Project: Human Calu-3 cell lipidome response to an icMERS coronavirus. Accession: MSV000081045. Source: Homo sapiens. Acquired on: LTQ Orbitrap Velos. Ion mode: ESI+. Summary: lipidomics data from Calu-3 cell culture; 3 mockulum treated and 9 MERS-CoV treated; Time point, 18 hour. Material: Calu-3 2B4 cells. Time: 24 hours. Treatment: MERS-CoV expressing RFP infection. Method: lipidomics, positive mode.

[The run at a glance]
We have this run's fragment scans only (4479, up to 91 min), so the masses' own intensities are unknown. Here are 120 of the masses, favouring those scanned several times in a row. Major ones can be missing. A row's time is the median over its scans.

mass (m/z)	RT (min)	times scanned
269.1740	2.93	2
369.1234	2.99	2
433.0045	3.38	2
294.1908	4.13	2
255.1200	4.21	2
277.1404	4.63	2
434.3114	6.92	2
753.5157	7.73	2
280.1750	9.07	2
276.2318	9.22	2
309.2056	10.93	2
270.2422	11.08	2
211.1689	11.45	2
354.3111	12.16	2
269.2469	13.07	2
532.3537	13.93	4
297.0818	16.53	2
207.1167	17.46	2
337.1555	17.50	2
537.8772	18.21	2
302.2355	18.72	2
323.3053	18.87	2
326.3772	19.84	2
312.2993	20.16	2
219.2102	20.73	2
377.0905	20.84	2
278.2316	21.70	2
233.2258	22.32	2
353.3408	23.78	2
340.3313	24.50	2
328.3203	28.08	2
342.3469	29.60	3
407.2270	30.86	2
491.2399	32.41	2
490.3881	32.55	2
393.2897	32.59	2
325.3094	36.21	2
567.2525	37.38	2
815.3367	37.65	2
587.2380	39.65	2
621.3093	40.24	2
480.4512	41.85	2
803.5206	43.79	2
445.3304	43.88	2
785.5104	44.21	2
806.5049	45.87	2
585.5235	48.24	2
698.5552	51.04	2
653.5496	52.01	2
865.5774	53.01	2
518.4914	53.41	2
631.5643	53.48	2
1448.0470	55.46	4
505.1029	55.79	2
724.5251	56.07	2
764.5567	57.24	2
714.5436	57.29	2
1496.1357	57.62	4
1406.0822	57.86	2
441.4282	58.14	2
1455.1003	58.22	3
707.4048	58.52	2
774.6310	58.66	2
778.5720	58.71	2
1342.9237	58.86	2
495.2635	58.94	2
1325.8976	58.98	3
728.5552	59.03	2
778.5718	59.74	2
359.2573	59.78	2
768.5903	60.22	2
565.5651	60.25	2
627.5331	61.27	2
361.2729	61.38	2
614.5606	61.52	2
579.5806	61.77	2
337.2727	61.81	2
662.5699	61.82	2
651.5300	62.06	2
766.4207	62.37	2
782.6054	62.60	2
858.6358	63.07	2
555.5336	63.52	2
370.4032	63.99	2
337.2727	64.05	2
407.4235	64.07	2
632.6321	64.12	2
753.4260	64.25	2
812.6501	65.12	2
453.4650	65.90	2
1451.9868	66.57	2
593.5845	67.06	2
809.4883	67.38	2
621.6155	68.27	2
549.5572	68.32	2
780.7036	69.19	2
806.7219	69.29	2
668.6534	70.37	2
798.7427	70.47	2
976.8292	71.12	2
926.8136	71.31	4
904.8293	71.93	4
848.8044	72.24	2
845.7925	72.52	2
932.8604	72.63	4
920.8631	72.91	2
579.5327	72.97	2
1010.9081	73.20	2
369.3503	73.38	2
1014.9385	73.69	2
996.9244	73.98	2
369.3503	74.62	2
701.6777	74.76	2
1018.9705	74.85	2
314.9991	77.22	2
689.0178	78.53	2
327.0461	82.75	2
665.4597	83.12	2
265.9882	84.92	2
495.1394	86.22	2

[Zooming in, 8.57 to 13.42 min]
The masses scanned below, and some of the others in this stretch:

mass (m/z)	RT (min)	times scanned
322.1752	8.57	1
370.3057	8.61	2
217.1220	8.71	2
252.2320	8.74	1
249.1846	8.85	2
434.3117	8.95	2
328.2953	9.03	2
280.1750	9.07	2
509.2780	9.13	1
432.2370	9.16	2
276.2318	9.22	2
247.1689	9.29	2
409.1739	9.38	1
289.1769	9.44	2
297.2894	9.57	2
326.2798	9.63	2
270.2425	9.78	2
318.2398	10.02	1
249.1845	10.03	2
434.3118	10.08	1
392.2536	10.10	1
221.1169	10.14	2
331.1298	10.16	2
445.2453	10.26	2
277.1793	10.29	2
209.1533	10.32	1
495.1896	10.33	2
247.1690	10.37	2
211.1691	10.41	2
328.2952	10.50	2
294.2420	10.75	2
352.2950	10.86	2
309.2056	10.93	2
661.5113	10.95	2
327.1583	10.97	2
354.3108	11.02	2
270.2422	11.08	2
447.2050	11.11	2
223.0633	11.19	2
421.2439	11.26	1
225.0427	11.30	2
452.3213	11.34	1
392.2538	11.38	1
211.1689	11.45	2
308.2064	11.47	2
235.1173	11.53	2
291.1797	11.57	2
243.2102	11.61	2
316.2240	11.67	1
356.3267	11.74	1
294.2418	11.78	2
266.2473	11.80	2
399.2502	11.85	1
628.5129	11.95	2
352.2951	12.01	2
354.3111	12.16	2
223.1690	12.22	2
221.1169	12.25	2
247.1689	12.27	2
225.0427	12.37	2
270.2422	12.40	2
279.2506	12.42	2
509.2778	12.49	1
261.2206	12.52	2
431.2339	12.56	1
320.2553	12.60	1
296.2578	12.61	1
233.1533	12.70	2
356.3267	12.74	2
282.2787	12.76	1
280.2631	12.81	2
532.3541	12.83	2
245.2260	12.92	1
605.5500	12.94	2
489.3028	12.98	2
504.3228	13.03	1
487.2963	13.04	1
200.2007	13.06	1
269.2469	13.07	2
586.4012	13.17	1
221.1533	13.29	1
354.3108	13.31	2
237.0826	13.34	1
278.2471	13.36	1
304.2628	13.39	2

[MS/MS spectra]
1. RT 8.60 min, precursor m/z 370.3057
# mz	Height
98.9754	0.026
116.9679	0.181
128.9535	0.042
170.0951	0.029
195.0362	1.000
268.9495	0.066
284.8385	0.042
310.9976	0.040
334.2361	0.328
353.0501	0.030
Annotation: Tentative composition C20H40N3O3+. A better scan would help confirm this. Much of the strong signal is not assigned to this ion.

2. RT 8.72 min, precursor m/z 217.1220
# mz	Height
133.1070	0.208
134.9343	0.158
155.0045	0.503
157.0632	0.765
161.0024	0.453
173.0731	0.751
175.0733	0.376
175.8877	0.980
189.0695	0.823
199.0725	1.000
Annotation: Composition C14H17O2+; not identified further. A better scan would help confirm this. Much of the strong signal is not assigned to this ion.

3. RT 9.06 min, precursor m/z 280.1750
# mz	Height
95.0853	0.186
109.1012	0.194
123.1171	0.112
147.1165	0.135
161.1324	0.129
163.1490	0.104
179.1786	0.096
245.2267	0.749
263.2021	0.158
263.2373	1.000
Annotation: Tentative composition C12H26NO6+. The call may need more than this one scan.

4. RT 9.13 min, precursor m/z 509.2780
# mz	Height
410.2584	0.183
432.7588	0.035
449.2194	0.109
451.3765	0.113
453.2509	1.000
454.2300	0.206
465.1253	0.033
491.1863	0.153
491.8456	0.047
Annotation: Composition C29H43NaO4P+; not identified further. Another ion of the same compound would help confirm this.

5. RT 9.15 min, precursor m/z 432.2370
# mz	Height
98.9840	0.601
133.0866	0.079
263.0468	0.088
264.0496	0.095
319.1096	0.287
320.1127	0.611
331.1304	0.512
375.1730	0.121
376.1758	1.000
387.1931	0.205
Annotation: Tentative composition C24H34NO6+. Another ion of the same compound would help confirm this.

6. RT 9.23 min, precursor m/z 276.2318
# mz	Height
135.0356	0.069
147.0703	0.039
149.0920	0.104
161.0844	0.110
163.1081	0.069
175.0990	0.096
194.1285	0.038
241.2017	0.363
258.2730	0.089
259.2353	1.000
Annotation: Tentative composition C18H30NO+. Much of the strong signal is not assigned to this ion.

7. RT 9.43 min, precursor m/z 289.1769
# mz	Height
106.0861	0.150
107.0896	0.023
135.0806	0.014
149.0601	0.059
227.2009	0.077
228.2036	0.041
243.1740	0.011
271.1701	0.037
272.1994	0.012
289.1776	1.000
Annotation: Tentative composition C16H26NaO3+. Another ion of the same compound would help confirm this.

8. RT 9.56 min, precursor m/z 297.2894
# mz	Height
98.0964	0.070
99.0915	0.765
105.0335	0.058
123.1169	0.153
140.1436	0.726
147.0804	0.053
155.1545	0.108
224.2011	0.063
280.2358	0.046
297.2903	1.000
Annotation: C18H37N2O+; most likely C18H36N2O as [M+H]+. No structure assigned. Confidence 0.86.
Peak formulas, by exact mass:
  98.0964 C6H12N+
  99.0915 C5H11N2+
  123.1169 C9H15+
  140.1436 C9H18N+
  155.1545 C9H19N2+
  224.2011 C14H26NO+ (loss of C4H11N)
  297.2903 C18H37N2O+ precursor
Possible structures for C18H36N2O [M+H]+ (probability):
  N-(2,2,6,6-tetramethylpiperidin-4-yl)nonanamide, CCCCCCCCC(=O)NC1CC(C)(C)NC(C)(C)C1: 16%
  CC1(C)CC(OC2CC(C)(C)NC(C)(C)C2)CC(C)(C)N1: 14%
  CC1(C)CCCC(C)(C)N1N1C(C)(C)CC(O)CC1(C)C: 10%
  not listed: 60%

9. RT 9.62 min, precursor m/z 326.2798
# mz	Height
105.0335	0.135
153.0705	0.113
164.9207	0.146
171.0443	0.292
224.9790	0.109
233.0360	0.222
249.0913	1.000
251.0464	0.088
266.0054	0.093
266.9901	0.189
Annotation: No formula scored well. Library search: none.

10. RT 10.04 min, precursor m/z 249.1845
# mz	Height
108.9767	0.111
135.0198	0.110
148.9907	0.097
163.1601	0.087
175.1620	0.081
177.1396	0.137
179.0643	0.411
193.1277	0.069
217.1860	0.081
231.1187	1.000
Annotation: Composition C16H25O2+; not identified further. A better scan would help confirm this. Much of the strong signal is not assigned to this ion.

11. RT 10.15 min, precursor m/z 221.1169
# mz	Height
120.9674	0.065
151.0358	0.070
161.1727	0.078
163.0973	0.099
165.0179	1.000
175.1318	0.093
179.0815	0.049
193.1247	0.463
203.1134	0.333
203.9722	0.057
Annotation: Composition C13H17O3+; not identified further. A better scan would help confirm this. Much of the strong signal is not assigned to this ion.

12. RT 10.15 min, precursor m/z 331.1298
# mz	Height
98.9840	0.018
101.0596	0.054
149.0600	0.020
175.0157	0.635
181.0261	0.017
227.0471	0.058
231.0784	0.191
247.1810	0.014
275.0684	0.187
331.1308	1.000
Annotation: Tentative composition C15H24O6P+. Confidence 0.50.
Peak formulas, by exact mass:
  101.0596 C5H9O2+
  175.0157 C6H8O4P+
  227.0471 C10H12O4P+
  231.0784 C10H16O4P+
  275.0684 C11H16O6P+ (loss of C4H8)
  331.1308 C15H24O6P+ precursor
Possible structures for C15H23O6P [M+H]+ (probability):
  CCCCOP(=O)(OCC1(CO)COC1)Oc1ccccc1 (in silico): 15%
  not listed: 85%

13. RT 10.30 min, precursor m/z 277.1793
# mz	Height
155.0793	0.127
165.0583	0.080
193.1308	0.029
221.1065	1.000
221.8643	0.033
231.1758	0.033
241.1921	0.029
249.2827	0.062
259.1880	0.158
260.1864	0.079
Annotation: Composition C17H25O3+; not identified further. A better scan would help confirm this. Much of the strong signal is not assigned to this ion.

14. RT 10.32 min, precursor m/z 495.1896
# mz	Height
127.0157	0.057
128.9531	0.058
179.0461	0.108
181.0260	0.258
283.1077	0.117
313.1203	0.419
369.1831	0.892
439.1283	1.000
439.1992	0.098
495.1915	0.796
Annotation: Precursor loses C4H8 to 439.1283. No formula scored well. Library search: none.

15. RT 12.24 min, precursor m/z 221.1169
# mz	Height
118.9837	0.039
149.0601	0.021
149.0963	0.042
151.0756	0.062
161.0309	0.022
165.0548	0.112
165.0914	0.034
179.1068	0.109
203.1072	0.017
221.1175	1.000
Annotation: Composition C13H17O3+; not identified further. Confidence 1.00.
Peak formulas, by exact mass:
  149.0601 C9H9O2+ (loss of C4H8O)
  149.0963 C10H13O+ (loss of C3H4O2)
  151.0756 C9H11O2+ (loss of C4H6O)
  165.0548 C9H9O3+ (loss of C4H8)
  165.0914 C10H13O2+ (loss of C3H4O)
  179.1068 C11H15O2+ (loss of C2H2O)
  203.1072 C13H15O2+ (loss of H2O)
  221.1175 C13H17O3+ precursor

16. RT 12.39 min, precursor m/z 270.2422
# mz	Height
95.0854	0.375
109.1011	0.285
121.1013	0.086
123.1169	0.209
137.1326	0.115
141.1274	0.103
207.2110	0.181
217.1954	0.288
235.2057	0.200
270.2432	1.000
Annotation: Composition C16H32NO2+; not identified further. Confidence 0.99.
Peak formulas, by exact mass:
  95.0854 C7H11+
  109.1011 C8H13+
  121.1013 C9H13+
  123.1169 C9H15+
  137.1326 C10H17+
  141.1274 C9H17O+
  207.2110 C15H27+ (loss of CH5NO2)
  217.1954 C16H25+ (loss of 2 H2O + NH3)
  235.2057 C16H27O+ (loss of H2O + NH3)
  270.2432 C16H32NO2+ precursor

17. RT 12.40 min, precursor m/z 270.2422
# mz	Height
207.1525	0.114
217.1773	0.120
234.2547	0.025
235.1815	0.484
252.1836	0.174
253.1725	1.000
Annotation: Tentative composition C16H32NO2+. A better scan would help confirm this. Much of the strong signal is not assigned to this ion.

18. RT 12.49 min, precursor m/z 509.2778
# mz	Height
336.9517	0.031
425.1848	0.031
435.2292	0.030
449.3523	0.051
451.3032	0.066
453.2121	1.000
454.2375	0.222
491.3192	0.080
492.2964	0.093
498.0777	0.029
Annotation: Composition C29H43NaO4P+; not identified further. Another ion of the same compound would help confirm this.

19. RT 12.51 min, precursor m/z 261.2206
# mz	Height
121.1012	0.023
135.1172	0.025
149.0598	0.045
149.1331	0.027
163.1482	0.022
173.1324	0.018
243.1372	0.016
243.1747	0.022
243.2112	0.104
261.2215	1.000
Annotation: Composition C18H29O+; not identified further. Confidence 1.00.
Peak formulas, by exact mass:
  121.1012 C9H13+
  135.1172 C10H15+
  149.1331 C11H17+
  163.1482 C12H19+ (loss of C6H10O)
  173.1324 C13H17+ (loss of C5H12O)
  243.2112 C18H27+ (loss of H2O)
  261.2215 C18H29O+ precursor

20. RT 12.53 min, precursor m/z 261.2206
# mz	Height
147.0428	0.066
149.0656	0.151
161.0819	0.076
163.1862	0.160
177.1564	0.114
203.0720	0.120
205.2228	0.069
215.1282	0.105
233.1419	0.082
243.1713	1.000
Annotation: Composition C18H29O+; not identified further. A better scan would help confirm this. Much of the strong signal is not assigned to this ion.

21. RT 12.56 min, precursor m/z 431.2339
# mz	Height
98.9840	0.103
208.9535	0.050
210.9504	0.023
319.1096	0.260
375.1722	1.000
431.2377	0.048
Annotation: Precursor loses C4H8 to 375.1722. Ranked ion formulas (unconfirmed): C25H36O4P+, score 0.71. The first would be C25H35O4P as [M+H]+. Assuming C25H36O4P+: assigned ions: 375.1722 C21H28O4P+, 319.1096 C17H20O4P+, 98.9840 H4O4P+. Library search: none.

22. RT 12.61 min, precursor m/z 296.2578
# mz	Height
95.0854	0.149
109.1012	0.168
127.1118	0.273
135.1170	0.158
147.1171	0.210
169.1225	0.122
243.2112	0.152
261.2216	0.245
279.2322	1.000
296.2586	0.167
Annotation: Composition C18H34NO2+; not identified further. Confidence 0.99.
Peak formulas, by exact mass:
  95.0854 C7H11+
  109.1012 C8H13+
  127.1118 C8H15O+
  135.1170 C10H15+
  147.1171 C11H15+
  169.1225 C10H17O2+
  243.2112 C18H27+ (loss of 2 H2O + NH3)
  261.2216 C18H29O+ (loss of H2O + NH3)
  279.2322 C18H31O2+ (loss of NH3)
  296.2586 C18H34NO2+ precursor

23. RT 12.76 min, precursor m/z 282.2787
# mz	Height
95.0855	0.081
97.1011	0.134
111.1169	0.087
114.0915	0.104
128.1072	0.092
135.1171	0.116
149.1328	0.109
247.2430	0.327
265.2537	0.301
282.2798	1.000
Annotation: Tentatively the lipid FA 18:1 amide (C18H35NO, [M+H]+). Confidence 0.61.
Peak formulas, by exact mass:
  95.0855 C7H11+
  97.1011 C7H13+
  111.1169 C8H15+
  114.0915 C6H12NO+
  128.1072 C7H14NO+
  135.1171 C10H15+
  149.1328 C11H17+
  247.2430 C18H31+ (loss of H2O + NH3)
  265.2537 C18H33O+ (loss of NH3)
  282.2798 C18H36NO+ precursor

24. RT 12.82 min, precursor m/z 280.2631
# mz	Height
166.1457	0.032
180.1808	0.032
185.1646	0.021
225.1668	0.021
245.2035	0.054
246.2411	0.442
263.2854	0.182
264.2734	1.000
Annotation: Tentative composition C18H34NO+. A better scan would help confirm this. Much of the strong signal is not assigned to this ion.

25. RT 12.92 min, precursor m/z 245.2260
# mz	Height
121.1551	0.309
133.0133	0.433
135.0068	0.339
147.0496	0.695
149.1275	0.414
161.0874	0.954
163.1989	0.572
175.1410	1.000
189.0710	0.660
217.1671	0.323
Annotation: Composition C18H29+; not identified further. A better scan would help confirm this. Much of the strong signal is not assigned to this ion.

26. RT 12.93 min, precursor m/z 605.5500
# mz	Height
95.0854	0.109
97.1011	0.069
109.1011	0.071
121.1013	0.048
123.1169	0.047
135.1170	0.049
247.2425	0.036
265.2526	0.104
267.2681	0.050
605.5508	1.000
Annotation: C39H73O4+; most likely C39H74O5 as [M+H-H2O]+. No structure assigned. Confidence 0.93. Likely class: Glycerolipids.
Peak formulas, by exact mass:
  95.0854 C7H11+
  97.1011 C7H13+
  109.1011 C8H13+
  121.1013 C9H13+
  123.1169 C9H15+
  135.1170 C10H15+
  247.2425 C18H31+
  265.2526 C18H33O+
  267.2681 C18H35O+
  605.5508 C39H73O4+ precursor

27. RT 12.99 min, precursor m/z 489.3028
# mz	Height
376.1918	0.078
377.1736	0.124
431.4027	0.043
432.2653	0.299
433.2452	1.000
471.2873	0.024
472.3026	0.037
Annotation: Tentative composition C29H44O4P+. What was isolated is the M+2 isotope of that ion.

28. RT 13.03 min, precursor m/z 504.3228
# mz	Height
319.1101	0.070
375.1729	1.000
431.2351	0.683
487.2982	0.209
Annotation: Tentative composition C29H47NO4P+. Confidence 0.59.
Peak formulas, by exact mass:
  319.1101 C17H20O4P+
  375.1729 C21H28O4P+
  431.2351 C25H36O4P+ (loss of C4H11N)
  487.2982 C29H44O4P+ (loss of NH3)
Possible structures for C29H43O4P [M+NH4]+ (probability):
  CC(C)(C)c1cc2c(c(C(C)(C)C)c1)OP(=O)(O)Oc1c(cc(C(C)(C)C)cc1C(C)(C)C)C2: 47%
  not listed: 53%

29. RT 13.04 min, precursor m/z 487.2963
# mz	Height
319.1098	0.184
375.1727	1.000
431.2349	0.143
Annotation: [M+H]+ of C29H43O4P; best candidate, uncertain: CC(C)(C)c1cc2c(c(C(C)(C)C)c1)OP(=O)(O)Oc1c(cc(C(C)(C)C)cc1C(C)(C)C)C2. Confidence 0.54. Likely class: Organic phosphoric acids and derivatives.
Peak formulas, by exact mass:
  319.1098 C17H20O4P+
  375.1727 C21H28O4P+
  431.2349 C25H36O4P+ (loss of C4H8)
Possible structures for C29H43O4P [M+H]+ (probability):
  CC(C)(C)c1cc2c(c(C(C)(C)C)c1)OP(=O)(O)Oc1c(cc(C(C)(C)C)cc1C(C)(C)C)C2: 54%
  CC(C)(C)c1ccc2c(C(C)(C)C)c1Cc1c(C(C)(C)C)ccc(c1C(C)(C)C)OP(=O)(O)O2: 4%
  COP1(=O)Oc2c(cc(C(C)(C)C)cc2C(C)(C)C)-c2cc(C(C)(C)C)cc(C(C)(C)C)c2O1: 4%
  CC(C)(C)c1cc2c(c(C(C)(C)C)c1)Cc1c(cc(C(C)(C)C)cc1C(C)(C)C)OP(=O)(O)O2: 4%
  not listed: 34%

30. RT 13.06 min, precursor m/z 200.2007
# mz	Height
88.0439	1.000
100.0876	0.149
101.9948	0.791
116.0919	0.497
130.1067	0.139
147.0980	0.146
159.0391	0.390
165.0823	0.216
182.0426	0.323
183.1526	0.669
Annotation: Tentative composition C12H26NO+. Much of the strong signal is not assigned to this ion.

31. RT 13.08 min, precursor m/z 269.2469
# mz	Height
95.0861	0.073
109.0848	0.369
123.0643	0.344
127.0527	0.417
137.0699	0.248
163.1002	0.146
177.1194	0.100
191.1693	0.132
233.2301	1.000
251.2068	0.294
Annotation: Composition C17H33O2+; not identified further. A better scan would help confirm this. Much of the strong signal is not assigned to this ion.

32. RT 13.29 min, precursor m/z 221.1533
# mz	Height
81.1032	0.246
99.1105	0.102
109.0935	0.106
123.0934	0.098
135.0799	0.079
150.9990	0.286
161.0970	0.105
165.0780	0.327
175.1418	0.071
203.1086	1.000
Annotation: Tentative composition C14H21O2+. Much of the strong signal is not assigned to this ion.

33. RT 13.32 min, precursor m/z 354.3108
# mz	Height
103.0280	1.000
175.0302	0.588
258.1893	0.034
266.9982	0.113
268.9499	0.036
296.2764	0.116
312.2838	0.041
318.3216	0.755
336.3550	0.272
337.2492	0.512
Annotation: Reads as siloxane background ion. A better scan would help confirm this. Confidence 0.93.

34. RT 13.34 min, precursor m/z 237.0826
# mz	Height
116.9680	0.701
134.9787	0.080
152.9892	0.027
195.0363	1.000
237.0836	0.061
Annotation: Reads as inorganic or metal-containing ion. Confidence 0.93.

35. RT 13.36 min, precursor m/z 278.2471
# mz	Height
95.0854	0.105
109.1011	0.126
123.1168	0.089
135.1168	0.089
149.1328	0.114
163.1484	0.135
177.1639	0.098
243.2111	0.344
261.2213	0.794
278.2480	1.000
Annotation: Composition C18H32NO+; not identified further. Confidence 0.98.
Peak formulas, by exact mass:
  95.0854 C7H11+
  109.1011 C8H13+
  123.1168 C9H15+
  135.1168 C10H15+
  149.1328 C11H17+
  163.1484 C12H19+
  177.1639 C13H21+
  243.2111 C18H27+ (loss of H2O + NH3)
  261.2213 C18H29O+ (loss of NH3)
  278.2480 C18H32NO+ precursor

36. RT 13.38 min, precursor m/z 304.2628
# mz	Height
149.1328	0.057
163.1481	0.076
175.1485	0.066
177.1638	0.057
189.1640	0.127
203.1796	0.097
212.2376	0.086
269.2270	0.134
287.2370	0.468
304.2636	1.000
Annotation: C20H34NO+; most likely C20H33NO as [M+H]+. No structure assigned. Confidence 0.96. Likely class: Fatty Acyls.
Peak formulas, by exact mass:
  149.1328 C11H17+
  163.1481 C12H19+
  175.1485 C13H19+
  177.1638 C13H21+
  189.1640 C14H21+
  203.1796 C15H23+
  212.2376 C14H30N+ (loss of C6H4O)
  269.2270 C20H29+ (loss of H2O + NH3)
  287.2370 C20H31O+ (loss of NH3)
  304.2636 C20H34NO+ precursor

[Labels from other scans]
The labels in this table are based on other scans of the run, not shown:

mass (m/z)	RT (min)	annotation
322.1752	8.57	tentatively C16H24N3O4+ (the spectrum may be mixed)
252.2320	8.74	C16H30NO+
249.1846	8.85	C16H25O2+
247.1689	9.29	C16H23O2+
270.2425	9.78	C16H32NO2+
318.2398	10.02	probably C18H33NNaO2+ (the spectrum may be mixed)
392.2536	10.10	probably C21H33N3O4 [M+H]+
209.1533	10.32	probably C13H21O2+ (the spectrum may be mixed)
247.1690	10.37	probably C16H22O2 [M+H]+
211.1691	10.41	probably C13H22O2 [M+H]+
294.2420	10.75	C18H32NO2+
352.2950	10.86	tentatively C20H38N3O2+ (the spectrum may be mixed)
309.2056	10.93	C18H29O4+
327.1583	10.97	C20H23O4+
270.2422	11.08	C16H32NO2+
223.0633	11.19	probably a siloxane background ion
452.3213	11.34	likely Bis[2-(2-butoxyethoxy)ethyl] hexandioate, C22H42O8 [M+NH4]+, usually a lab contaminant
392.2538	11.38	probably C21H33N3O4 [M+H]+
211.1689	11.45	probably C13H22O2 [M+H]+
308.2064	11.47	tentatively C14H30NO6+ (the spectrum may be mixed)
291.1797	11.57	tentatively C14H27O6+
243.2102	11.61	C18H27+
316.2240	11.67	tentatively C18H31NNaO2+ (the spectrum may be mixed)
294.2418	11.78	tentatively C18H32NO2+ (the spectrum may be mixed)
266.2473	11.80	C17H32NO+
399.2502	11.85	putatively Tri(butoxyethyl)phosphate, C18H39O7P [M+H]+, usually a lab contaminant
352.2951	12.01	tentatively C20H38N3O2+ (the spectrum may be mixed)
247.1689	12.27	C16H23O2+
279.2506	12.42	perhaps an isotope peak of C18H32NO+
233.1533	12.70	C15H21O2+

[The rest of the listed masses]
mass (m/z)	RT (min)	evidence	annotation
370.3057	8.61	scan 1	tentatively C20H40N3O3+ (the spectrum may be mixed)
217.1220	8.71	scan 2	probably C14H17O2+ (the spectrum may be mixed)
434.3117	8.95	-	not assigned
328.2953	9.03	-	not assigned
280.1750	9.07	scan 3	tentatively C12H26NO6+
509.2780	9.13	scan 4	probably C29H43NaO4P+
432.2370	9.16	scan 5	tentatively C24H34NO6+
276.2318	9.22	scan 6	tentatively C18H30NO+ (the spectrum may be mixed)
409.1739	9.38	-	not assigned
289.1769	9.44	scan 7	tentatively C16H26NaO3+
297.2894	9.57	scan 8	probably C18H36N2O [M+H]+
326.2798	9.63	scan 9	not assigned
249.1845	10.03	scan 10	probably C16H25O2+ (the spectrum may be mixed)
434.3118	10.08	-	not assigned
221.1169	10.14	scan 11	probably C13H17O3+ (the spectrum may be mixed)
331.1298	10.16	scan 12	tentatively C15H24O6P+
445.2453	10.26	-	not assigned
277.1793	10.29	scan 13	probably C17H25O3+ (the spectrum may be mixed)
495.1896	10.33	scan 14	not assigned
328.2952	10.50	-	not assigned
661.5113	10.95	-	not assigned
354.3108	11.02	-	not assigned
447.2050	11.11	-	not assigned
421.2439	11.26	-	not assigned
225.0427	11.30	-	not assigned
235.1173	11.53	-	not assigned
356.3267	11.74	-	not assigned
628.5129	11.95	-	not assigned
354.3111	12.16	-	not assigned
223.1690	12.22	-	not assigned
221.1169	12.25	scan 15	C13H17O3+
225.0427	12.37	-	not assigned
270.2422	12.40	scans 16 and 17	C16H32NO2+
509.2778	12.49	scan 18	probably C29H43NaO4P+
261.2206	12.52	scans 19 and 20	C18H29O+
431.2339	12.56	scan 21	not assigned
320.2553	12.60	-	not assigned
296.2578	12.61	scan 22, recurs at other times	C18H34NO2+ (perhaps background, or a peak's tail)
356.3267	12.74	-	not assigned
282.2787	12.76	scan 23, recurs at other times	tentatively FA 18:1 amide, C18H35NO [M+H]+, usually a lab contaminant (perhaps background, or a peak's tail)
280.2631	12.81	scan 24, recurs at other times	tentatively C18H34NO+ (the spectrum may be mixed) (perhaps background, or a peak's tail)
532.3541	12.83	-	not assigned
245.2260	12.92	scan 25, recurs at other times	probably C18H29+ (the spectrum may be mixed) (perhaps background, or a peak's tail)
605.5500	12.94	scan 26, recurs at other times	probably C39H74O5 [M+H-H2O]+ (perhaps background, or a peak's tail)
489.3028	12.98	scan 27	perhaps an isotope peak of C29H44O4P+
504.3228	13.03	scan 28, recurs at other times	tentatively C29H47NO4P+ (perhaps background, or a peak's tail)
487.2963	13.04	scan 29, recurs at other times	tentatively CC(C)(C)c1cc2c(c(C(C)(C)C)c1)OP(=O)(O)Oc1c(cc(C(C)(C)C)cc1C(C)(C)C)C2, C29H43O4P [M+H]+, usually a lab contaminant (perhaps background, or a peak's tail)
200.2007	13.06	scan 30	tentatively C12H26NO+ (the spectrum may be mixed)
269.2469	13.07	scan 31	probably C17H33O2+ (the spectrum may be mixed)
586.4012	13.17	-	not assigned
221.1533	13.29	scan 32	tentatively C14H21O2+ (the spectrum may be mixed)
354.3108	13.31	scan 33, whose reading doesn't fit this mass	not assigned
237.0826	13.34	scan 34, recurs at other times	probably an inorganic or metal-containing ion (perhaps background, or a peak's tail)
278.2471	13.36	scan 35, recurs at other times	C18H32NO+ (perhaps background, or a peak's tail)
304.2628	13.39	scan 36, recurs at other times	probably C20H33NO [M+H]+ (perhaps background, or a peak's tail)